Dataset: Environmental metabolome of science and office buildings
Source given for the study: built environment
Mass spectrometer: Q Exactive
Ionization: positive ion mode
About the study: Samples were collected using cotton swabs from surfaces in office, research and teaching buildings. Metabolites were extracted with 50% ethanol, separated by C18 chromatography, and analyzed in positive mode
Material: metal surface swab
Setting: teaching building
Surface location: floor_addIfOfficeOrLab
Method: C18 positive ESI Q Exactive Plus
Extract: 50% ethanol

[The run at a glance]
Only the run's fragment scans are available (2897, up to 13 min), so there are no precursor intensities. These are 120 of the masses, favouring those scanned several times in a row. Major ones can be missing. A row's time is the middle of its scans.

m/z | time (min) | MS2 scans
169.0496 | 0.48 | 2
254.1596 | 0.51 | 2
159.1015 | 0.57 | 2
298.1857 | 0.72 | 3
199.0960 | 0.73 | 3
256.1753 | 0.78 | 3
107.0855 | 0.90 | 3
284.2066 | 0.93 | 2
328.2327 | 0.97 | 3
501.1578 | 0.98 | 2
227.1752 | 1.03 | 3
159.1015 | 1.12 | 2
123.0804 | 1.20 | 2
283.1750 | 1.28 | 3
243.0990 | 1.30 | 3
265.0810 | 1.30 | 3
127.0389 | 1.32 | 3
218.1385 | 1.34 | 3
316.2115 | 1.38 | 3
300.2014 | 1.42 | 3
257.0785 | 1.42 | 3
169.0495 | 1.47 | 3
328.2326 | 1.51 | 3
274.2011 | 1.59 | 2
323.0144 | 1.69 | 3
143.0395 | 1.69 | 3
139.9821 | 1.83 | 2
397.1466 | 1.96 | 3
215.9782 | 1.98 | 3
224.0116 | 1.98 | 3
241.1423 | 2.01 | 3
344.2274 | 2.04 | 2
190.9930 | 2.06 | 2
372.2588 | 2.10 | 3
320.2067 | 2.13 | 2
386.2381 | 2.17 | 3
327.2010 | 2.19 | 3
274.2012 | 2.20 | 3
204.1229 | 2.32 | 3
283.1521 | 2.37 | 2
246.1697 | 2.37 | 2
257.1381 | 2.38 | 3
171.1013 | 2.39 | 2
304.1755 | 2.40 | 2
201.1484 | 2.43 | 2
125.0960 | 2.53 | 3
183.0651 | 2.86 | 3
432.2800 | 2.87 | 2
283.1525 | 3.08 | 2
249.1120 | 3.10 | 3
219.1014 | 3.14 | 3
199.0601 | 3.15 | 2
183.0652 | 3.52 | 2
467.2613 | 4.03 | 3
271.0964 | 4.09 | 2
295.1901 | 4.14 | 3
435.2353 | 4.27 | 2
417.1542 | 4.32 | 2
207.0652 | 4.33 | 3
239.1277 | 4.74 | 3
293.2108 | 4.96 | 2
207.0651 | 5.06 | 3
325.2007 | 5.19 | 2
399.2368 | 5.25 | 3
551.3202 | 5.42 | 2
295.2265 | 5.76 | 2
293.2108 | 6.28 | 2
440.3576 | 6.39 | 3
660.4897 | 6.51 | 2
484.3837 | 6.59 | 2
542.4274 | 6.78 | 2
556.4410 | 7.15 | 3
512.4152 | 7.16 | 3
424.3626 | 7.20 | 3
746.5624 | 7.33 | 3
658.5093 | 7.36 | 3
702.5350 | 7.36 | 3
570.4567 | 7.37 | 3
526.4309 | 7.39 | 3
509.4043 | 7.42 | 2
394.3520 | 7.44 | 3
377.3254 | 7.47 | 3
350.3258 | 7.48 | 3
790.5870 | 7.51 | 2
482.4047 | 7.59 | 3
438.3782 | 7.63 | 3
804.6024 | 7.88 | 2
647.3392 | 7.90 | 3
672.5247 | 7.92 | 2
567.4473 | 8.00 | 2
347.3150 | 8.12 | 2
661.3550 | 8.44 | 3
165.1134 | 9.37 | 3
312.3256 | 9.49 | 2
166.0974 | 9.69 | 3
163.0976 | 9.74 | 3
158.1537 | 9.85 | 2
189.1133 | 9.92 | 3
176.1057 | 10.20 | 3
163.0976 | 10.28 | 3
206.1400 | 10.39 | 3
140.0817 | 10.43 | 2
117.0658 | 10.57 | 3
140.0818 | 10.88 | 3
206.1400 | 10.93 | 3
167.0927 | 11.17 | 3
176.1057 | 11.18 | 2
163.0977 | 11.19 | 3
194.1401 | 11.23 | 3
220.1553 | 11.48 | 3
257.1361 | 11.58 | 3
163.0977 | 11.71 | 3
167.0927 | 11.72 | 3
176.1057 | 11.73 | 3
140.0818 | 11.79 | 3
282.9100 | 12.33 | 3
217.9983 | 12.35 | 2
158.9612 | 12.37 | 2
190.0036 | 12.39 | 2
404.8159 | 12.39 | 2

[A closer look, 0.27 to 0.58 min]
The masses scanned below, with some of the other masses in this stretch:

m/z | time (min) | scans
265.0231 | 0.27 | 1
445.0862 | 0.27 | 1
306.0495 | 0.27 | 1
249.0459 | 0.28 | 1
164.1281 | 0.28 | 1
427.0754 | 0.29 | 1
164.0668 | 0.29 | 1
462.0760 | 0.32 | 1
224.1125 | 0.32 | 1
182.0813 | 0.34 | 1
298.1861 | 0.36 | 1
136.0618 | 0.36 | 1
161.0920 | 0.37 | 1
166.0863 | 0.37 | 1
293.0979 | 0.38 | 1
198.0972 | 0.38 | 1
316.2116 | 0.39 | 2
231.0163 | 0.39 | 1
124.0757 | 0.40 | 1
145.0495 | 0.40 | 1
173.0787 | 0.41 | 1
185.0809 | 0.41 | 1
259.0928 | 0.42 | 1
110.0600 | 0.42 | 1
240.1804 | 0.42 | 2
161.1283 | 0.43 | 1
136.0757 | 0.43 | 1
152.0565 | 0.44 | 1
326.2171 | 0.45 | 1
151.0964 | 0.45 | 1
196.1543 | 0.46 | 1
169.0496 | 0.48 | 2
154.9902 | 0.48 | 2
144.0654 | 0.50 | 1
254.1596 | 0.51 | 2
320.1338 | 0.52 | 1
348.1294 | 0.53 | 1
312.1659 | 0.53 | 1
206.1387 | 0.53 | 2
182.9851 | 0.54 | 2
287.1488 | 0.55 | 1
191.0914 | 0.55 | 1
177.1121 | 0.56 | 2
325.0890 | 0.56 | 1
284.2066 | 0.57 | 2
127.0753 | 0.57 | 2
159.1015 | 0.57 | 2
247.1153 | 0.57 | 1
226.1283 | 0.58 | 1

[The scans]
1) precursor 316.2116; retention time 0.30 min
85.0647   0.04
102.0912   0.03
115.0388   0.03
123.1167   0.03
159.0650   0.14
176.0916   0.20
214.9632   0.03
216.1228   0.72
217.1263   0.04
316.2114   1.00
[M+H]+ of C16H29NO5; best candidate, uncertain: COC(=O)CCC(=O)OCCN1C(C)(C)CC(O)CC1(C)C.
Candidates for C16H29NO5 [M+H]+, with the chance of each: COC(=O)CCC(=O)OCCN1C(C)(C)CC(O)CC1(C)C (65%); C=C(CC(=O)OC)OOCCN1C(C)(C)CC(O)CC1(C)C (6%); COC(=O)CCC(=O)OCCN1C(C)(C)CCC(O)C1(C)C (3%); something else (26%)
Assigned peaks: 316.2114 C16H30NO5+ (precursor); 216.1228 C10H18NO4+; 176.0916 C7H14NO4+; 159.0650 C7H11O4+; 123.1167 C9H15+; 115.0388 C5H7O3+; 102.0912 C5H12NO+; 85.0647 C5H9O+

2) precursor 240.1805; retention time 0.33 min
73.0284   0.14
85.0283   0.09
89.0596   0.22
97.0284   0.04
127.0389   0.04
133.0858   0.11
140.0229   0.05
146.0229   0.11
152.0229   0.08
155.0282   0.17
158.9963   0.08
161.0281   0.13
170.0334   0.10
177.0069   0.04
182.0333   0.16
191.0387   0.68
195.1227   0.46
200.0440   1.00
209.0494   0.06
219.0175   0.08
Tentative composition C10H26NO5+. Much of the strong signal is not assigned to this ion.

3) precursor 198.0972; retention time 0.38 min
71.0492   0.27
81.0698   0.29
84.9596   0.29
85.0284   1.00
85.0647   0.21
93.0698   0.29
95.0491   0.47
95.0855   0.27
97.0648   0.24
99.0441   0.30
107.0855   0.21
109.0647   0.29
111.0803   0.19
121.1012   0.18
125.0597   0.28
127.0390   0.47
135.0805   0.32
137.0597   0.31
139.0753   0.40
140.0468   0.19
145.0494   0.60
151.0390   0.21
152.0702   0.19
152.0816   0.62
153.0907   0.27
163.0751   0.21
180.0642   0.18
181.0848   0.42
Low-mass fragments fit 152.0816 C7H10N3O+.

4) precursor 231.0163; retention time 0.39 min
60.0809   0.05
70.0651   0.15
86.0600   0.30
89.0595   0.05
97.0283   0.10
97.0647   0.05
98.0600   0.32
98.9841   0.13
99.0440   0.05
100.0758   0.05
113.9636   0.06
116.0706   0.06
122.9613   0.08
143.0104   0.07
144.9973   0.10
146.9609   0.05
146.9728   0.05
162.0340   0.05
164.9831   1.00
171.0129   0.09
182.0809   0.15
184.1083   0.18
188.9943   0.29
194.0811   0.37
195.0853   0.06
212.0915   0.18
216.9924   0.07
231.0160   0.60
Low-mass fragments fit 98.0600 C5H8NO+, 97.0283 C5H5O2+, 89.0595 C4H9O2+.

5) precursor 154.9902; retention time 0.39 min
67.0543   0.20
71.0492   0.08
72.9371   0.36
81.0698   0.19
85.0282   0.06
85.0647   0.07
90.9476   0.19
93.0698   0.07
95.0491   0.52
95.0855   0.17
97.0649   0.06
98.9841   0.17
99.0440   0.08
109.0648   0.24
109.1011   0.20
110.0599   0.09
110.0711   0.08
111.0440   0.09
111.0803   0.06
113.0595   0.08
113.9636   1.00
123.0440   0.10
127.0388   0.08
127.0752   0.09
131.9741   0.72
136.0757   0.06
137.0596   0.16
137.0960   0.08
Likely iron adduct ion: FeC4H7N2O+.

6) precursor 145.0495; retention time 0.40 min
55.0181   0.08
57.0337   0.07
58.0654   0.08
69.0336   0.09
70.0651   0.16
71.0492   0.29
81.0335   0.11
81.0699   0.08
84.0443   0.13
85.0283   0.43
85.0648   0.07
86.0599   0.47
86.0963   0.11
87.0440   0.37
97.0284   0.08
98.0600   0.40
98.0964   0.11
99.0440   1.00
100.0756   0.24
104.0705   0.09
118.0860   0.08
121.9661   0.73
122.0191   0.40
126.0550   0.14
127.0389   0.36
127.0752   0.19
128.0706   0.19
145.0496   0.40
Mass differences fit H2O to 127.0389, CH2O2 to 99.0440, C2H4O2 to 85.0283, C2H2O3 to 71.0492. Low-mass fragments fit 127.0389 C6H7O3+, 99.0440 C5H7O2+, 97.0284 C5H5O2+, 87.0440 C4H7O2+, 85.0648 C5H9O+, 85.0283 C4H5O2+, 84.0443 C4H6NO+, 81.0335 C5H5O+, 71.0492 C4H7O+, 69.0336 C4H5O+, 57.0337 C3H5O+, 55.0181 C3H3O+.

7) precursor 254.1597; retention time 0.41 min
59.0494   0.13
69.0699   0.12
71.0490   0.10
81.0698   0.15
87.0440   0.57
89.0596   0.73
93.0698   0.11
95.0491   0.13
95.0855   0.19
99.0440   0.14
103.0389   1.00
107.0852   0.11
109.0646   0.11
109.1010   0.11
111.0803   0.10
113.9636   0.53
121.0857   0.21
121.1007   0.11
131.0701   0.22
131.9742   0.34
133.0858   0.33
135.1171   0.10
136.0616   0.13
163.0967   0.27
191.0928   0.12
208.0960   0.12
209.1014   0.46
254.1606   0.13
Tentative composition C10H24NO6+.
Assigned peaks: 254.1606 C10H24NO6+ (precursor); 209.1014 C8H17O6+ loss of C2H7N; 163.0967 C7H15O4+ loss of C3H9NO2; 133.0858 C6H13O3+; 131.0701 C6H11O3+; 121.1007 C9H13+; 121.0857 C5H13O3+; 111.0803 C7H11O+; 109.1010 C8H13+; 109.0646 C7H9O+; 107.0852 C8H11+; 103.0389 C4H7O3+; 99.0440 C5H7O2+; 95.0855 C7H11+; 95.0491 C6H7O+; 93.0698 C7H9+; 89.0596 C4H9O2+; 87.0440 C4H7O2+; 81.0698 C6H9+; 71.0490 C4H7O+; 69.0699 C5H9+; 59.0494 C3H7O+

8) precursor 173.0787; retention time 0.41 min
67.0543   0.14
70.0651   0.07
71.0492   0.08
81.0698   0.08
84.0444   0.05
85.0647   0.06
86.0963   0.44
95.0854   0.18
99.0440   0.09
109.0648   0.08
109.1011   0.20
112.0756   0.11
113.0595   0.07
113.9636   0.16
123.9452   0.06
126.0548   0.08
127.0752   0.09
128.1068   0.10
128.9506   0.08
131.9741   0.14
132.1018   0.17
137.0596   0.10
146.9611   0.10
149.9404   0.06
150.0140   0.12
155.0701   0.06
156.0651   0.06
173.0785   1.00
Low-mass fragments fit 126.0548 C6H8NO2+, 113.0595 C6H9O2+, 99.0440 C5H7O2+, 70.0651 C4H8N+.

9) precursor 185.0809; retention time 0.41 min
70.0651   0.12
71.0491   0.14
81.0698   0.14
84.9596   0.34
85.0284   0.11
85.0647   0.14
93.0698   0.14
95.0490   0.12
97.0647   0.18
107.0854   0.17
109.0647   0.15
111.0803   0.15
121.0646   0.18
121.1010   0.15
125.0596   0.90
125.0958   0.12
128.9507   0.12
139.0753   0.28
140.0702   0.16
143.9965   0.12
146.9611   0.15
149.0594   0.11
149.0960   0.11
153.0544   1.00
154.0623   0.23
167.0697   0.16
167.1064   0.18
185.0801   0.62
Mass differences fit CH4O to 153.0544, CH2O2 to 139.0753, C2H4O2 to 125.0596, CH2O2 + H2O to 121.0646. Low-mass fragments fit 153.0544 C8H9O3+, 140.0702 C7H10NO2+, 139.0753 C8H11O2+, 125.0958 C8H13O+, 125.0596 C7H9O2+, 121.0646 C8H9O+, 111.0803 C7H11O+, 109.0647 C7H9O+, 107.0854 C8H11+, 97.0647 C6H9O+, 95.0490 C6H7O+, 93.0698 C7H9+, 85.0647 C5H9O+, 85.0284 C4H5O2+, 81.0698 C6H9+, 71.0491 C4H7O+.

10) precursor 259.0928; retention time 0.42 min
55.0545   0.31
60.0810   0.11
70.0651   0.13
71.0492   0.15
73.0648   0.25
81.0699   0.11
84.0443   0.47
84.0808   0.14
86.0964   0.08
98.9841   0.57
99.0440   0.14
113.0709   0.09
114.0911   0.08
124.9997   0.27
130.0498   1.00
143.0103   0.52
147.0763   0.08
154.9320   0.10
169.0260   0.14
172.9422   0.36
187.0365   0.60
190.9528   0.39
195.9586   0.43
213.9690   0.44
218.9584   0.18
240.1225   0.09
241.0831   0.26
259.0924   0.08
Ion formula C10H15N2O6+; adduct and structure open. A better scan would help confirm this.

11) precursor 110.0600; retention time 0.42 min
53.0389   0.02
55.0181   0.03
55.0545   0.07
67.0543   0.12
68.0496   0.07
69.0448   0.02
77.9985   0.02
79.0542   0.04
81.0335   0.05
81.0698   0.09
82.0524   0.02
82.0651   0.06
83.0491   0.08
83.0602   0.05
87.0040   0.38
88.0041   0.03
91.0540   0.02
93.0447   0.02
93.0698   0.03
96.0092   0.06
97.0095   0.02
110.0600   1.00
Ion C6H8NO+, likely [M+H]+ of C6H7NO; structure open.

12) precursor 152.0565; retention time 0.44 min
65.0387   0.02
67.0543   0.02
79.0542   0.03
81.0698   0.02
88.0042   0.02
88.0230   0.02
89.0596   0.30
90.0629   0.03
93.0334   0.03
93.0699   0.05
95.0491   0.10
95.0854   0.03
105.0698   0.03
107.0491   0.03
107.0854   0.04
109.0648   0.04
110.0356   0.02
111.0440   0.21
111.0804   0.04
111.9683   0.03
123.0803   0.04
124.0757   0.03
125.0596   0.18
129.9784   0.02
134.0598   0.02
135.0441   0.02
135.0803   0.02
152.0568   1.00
Tentative composition C5H6N5O+.

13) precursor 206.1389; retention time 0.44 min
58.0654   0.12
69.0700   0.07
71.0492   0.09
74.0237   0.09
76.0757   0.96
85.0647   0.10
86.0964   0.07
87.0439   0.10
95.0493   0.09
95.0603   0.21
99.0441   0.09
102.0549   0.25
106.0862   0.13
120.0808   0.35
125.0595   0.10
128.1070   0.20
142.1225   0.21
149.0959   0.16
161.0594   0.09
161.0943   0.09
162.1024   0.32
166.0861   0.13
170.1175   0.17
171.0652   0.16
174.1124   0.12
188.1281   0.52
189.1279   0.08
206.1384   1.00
[M+H]+ of C9H19NO4, probably Dexpanthenol, CC(C)(CO)C(O)C(=O)NCCCO. Class: Fatty Acyls.
Candidates for C9H19NO4 [M+H]+, with the chance of each: Dexpanthenol, CC(C)(CO)C(O)C(=O)NCCCO (79%); something else (21%)
Assigned peaks: 206.1384 C9H20NO4+ (precursor); 188.1281 C9H18NO3+ loss of H2O; 174.1124 C8H16NO3+ loss of CH4O; 170.1175 C9H16NO2+ loss of 2 H2O; 142.1225 C8H16NO+ loss of CH2O2 + H2O; 128.1070 C7H14NO+ loss of C2H6O3; 125.0595 C7H9O2+; 120.0808 C8H10N+; 106.0862 C4H12NO2+; 102.0549 C4H8NO2+; 99.0441 C5H7O2+; 95.0493 C6H7O+; 87.0439 C4H7O2+; 86.0964 C5H12N+; 85.0647 C5H9O+; 76.0757 C3H10NO+; 74.0237 C2H4NO2+; 71.0492 C4H7O+; 69.0700 C5H9+; 58.0654 C3H8N+

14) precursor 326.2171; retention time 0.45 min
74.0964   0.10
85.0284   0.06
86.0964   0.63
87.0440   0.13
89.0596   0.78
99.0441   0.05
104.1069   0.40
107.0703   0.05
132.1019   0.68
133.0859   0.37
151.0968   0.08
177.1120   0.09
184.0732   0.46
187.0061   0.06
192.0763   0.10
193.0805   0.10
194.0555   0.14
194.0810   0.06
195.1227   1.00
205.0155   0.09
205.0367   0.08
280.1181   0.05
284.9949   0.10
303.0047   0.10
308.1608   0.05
Low-mass fragments fit 151.0968 C6H15O4+, 133.0859 C6H13O3+, 132.1019 C6H14NO2+, 107.0703 C4H11O3+, 104.1069 C5H14NO+, 99.0441 C5H7O2+, 89.0596 C4H9O2+, 87.0440 C4H7O2+, 86.0964 C5H12N+, 85.0284 C4H5O2+, 74.0964 C4H12N+. Candidate ion formulas, none certain: C14H32NO7+, score 0.31.

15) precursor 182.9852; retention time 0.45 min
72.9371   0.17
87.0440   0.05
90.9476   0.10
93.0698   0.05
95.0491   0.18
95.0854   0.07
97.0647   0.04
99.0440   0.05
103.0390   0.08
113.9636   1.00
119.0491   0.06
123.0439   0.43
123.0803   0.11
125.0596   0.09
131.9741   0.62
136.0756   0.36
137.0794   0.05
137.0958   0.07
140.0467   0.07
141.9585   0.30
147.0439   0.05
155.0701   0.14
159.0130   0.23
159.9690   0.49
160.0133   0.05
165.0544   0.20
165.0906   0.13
Likely iron adduct ion: FeC5H7N2O2+.

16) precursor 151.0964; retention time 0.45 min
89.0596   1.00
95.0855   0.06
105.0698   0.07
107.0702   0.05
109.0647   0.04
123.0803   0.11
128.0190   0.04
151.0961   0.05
[M+H]+ of C6H14O4, probably Triethylene glycol, OCCOCCOCCO. Class: Organooxygen compounds.
Candidates for C6H14O4 [M+H]+, with the chance of each: Triethylene glycol, OCCOCCOCCO (78%); something else (22%)
Assigned peaks: 151.0961 C6H15O4+ (precursor); 107.0702 C4H11O3+ loss of C2H4O; 89.0596 C4H9O2+ loss of C2H6O2

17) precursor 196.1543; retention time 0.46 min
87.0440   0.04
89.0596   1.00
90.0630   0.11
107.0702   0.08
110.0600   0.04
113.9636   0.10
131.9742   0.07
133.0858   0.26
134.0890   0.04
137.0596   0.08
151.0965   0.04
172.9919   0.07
[M+NH4]+ of C8H18O4; best candidate, uncertain: 2-[2-(2-Ethoxyethoxy)ethoxy]ethanol, CCOCCOCCOCCO.
Candidates for C8H18O4 [M+NH4]+, with the chance of each: 2-[2-(2-Ethoxyethoxy)ethoxy]ethanol, CCOCCOCCOCCO (52%); something else (48%)
Assigned peaks: 151.0965 C6H15O4+ loss of C2H7N; 133.0858 C6H13O3+; 107.0702 C4H11O3+ loss of C4H11NO; 89.0596 C4H9O2+; 87.0440 C4H7O2+

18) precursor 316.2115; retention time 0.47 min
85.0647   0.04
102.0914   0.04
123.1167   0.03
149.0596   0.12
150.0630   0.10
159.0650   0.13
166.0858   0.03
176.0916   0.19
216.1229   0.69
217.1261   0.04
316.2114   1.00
[M+H]+ of C16H29NO5; best candidate, uncertain: COC(=O)CCC(=O)OCCN1C(C)(C)CC(O)CC1(C)C.
Candidates for C16H29NO5 [M+H]+, with the chance of each: COC(=O)CCC(=O)OCCN1C(C)(C)CC(O)CC1(C)C (63%); C=C(CC(=O)OC)OOCCN1C(C)(C)CC(O)CC1(C)C (6%); COC(=O)CCC(=O)OCCN1C(C)(C)CCC(O)C1(C)C (3%); something else (28%)
Assigned peaks: 316.2114 C16H30NO5+ (precursor); 216.1229 C10H18NO4+; 176.0916 C7H14NO4+; 166.0858 C9H12NO2+; 159.0650 C7H11O4+; 149.0596 C9H9O2+; 123.1167 C9H15+; 102.0914 C5H12NO+; 85.0647 C5H9O+

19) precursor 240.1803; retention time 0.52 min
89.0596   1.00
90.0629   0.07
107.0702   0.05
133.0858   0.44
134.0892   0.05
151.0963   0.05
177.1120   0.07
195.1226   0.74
[M+NH4]+ of C10H22O5, probably 3,6,9,12-Tetraoxatetradecan-1-ol, CCOCCOCCOCCOCCO. Class: Organooxygen compounds.
Candidates for C10H22O5 [M+NH4]+, with the chance of each: 3,6,9,12-Tetraoxatetradecan-1-ol, CCOCCOCCOCCOCCO (73%); something else (27%)
Assigned peaks: 195.1226 C8H19O5+ loss of C2H7N; 177.1120 C8H17O4+; 151.0963 C6H15O4+ loss of C4H11NO; 107.0702 C4H11O3+; 89.0596 C4H9O2+

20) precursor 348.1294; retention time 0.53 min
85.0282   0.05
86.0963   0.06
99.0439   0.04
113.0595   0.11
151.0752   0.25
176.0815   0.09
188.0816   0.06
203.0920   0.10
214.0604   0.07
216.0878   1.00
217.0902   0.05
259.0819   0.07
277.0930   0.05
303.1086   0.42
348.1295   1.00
Ion C15H18N5O5+, likely [M+H]+ of C15H17N5O5; structure open.
Candidates for C15H17N5O5 [M+H]+, with the chance of each: Kinetin Riboside, OCC1OC(n2cnc3c(NCc4ccco4)ncnc32)C(O)C1O (20%); something else (80%)
Assigned peaks: 348.1295 C15H18N5O5+ (precursor); 303.1086 C14H15N4O4+ loss of CH3NO; 277.0930 C12H13N4O4+ loss of C3H5NO; 259.0819 C12H11N4O3+ loss of C3H7NO2; 216.0878 C10H10N5O+; 214.0604 C11H8N3O2+; 188.0816 C10H10N3O+; 176.0815 C9H10N3O+; 151.0752 C9H11O2+; 113.0595 C6H9O2+; 99.0439 C5H7O2+; 86.0963 C5H12N+; 85.0282 C4H5O2+

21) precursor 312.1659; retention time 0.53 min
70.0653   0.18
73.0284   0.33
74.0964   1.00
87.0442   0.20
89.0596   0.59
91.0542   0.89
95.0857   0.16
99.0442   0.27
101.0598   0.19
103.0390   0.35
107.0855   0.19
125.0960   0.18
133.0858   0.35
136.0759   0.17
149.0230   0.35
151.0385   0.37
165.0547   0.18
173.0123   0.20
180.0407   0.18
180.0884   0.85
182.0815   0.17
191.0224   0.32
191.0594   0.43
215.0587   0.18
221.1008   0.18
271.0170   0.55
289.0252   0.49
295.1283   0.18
Tentative composition C12H26NO8+. A better scan would help confirm this.
Assigned peaks: 221.1008 C9H17O6+ loss of C3H9NO2; 182.0815 C9H12NO3+; 180.0407 C9H8O4+•; 165.0547 C9H9O3+; 151.0385 C8H7O3+; 149.0230 C8H5O3+; 136.0759 C8H10NO+; 133.0858 C6H13O3+; 125.0960 C8H13O+; 107.0855 C8H11+; 103.0390 C4H7O3+; 101.0598 C5H9O2+; 99.0442 C5H7O2+; 95.0857 C7H11+; 91.0542 C7H7+; 89.0596 C4H9O2+; 87.0442 C4H7O2+; 74.0964 C4H12N+; 73.0284 C3H5O2+; 70.0653 C4H8N+

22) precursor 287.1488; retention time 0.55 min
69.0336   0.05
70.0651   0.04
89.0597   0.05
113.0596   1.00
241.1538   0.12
Ion C14H23O6+, likely [M+H]+ of C14H22O6; structure open.
Candidates for C14H22O6 [M+H]+, with the chance of each: C=C(C)C(=O)OCCOCCOCCOC(=O)C(=C)C (44%); something else (56%)
Assigned peaks: 113.0596 C6H9O2+; 89.0597 C4H9O2+; 69.0336 C4H5O+

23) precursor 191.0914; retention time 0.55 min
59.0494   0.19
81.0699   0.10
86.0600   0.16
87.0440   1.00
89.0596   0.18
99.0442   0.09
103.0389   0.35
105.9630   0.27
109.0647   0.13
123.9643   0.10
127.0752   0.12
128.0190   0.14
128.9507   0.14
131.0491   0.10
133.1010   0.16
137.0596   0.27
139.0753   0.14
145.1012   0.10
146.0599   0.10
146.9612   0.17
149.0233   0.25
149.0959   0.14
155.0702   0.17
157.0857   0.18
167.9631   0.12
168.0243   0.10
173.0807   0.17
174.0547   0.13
Ion C8H15O5+, likely [M+H]+ of C8H14O5; structure open.
Assigned peaks: 173.0807 C8H13O4+ loss of H2O; 155.0702 C8H11O3+ loss of 2 H2O; 137.0596 C8H9O2+ loss of 3 H2O; 127.0752 C7H11O2+ loss of CH2O2 + H2O; 109.0647 C7H9O+; 103.0389 C4H7O3+ loss of C4H8O2; 99.0442 C5H7O2+ loss of C3H8O3; 89.0596 C4H9O2+; 87.0440 C4H7O2+; 81.0699 C6H9+; 59.0494 C3H7O+

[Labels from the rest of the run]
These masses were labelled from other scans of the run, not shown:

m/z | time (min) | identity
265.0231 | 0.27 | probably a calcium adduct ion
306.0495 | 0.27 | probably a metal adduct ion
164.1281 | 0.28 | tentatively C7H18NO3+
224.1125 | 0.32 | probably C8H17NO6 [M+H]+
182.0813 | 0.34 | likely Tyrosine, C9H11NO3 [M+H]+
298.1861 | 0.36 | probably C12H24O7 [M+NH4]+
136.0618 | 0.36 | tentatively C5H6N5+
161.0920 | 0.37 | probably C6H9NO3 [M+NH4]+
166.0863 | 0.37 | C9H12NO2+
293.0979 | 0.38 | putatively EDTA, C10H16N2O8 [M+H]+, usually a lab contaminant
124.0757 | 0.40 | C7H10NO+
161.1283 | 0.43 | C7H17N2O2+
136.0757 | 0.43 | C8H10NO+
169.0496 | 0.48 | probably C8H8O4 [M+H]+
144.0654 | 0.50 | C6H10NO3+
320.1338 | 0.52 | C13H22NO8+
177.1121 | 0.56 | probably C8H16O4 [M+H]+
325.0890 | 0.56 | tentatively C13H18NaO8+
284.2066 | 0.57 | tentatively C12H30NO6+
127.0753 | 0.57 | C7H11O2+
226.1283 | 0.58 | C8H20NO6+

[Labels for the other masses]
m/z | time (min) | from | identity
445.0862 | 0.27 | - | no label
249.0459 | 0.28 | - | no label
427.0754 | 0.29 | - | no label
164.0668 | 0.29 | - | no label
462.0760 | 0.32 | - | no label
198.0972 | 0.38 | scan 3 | no label
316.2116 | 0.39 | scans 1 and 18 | tentatively COC(=O)CCC(=O)OCCN1C(C)(C)CC(O)CC1(C)C, C16H29NO5 [M+H]+, usually a lab contaminant
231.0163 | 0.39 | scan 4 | no label
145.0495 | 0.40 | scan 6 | no label
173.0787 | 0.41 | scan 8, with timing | probably [M+Na]+ of the molecule that gives 151.0964 (likely Triethylene glycol), usually a lab contaminant
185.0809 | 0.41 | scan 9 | no label
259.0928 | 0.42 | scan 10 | probably C10H15N2O6+
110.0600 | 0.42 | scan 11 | probably C6H7NO [M+H]+
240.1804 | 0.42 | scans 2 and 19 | likely 3,6,9,12-Tetraoxatetradecan-1-ol, C10H22O5 [M+NH4]+, usually a lab contaminant
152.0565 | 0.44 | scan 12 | tentatively C5H6N5O+
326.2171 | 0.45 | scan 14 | no label
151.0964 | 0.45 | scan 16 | likely Triethylene glycol, C6H14O4 [M+H]+, usually a lab contaminant
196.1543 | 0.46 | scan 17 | tentatively 2-[2-(2-Ethoxyethoxy)ethoxy]ethanol, C8H18O4 [M+NH4]+, usually a lab contaminant
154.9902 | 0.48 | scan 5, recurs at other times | probably an iron adduct ion (perhaps background, or a peak's tail)
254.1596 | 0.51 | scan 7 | tentatively C10H24NO6+
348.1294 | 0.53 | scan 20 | probably C15H17N5O5 [M+H]+
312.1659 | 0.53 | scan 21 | tentatively C12H26NO8+
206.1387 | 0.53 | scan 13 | likely Dexpanthenol, C9H19NO4 [M+H]+
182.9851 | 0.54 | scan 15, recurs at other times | probably an iron adduct ion (perhaps background, or a peak's tail)
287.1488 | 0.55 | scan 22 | probably C14H22O6 [M+H]+
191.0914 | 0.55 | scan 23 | probably C8H14O5 [M+H]+
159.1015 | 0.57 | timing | probably [M+H-H2O]+ of the molecule that gives 177.1121 (C8H16O4)
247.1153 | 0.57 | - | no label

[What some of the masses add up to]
- At 0.45 min, 2 masses probably come from one molecule, likely Triethylene glycol (C6H14O4), usually a lab contaminant: 151.0964 [M+H]+ and 173.0787 [M+Na]+.
- At 0.56 min, 2 masses probably come from one molecule, C8H16O4: 177.1121 [M+H]+ and 159.1015 [M+H-H2O]+.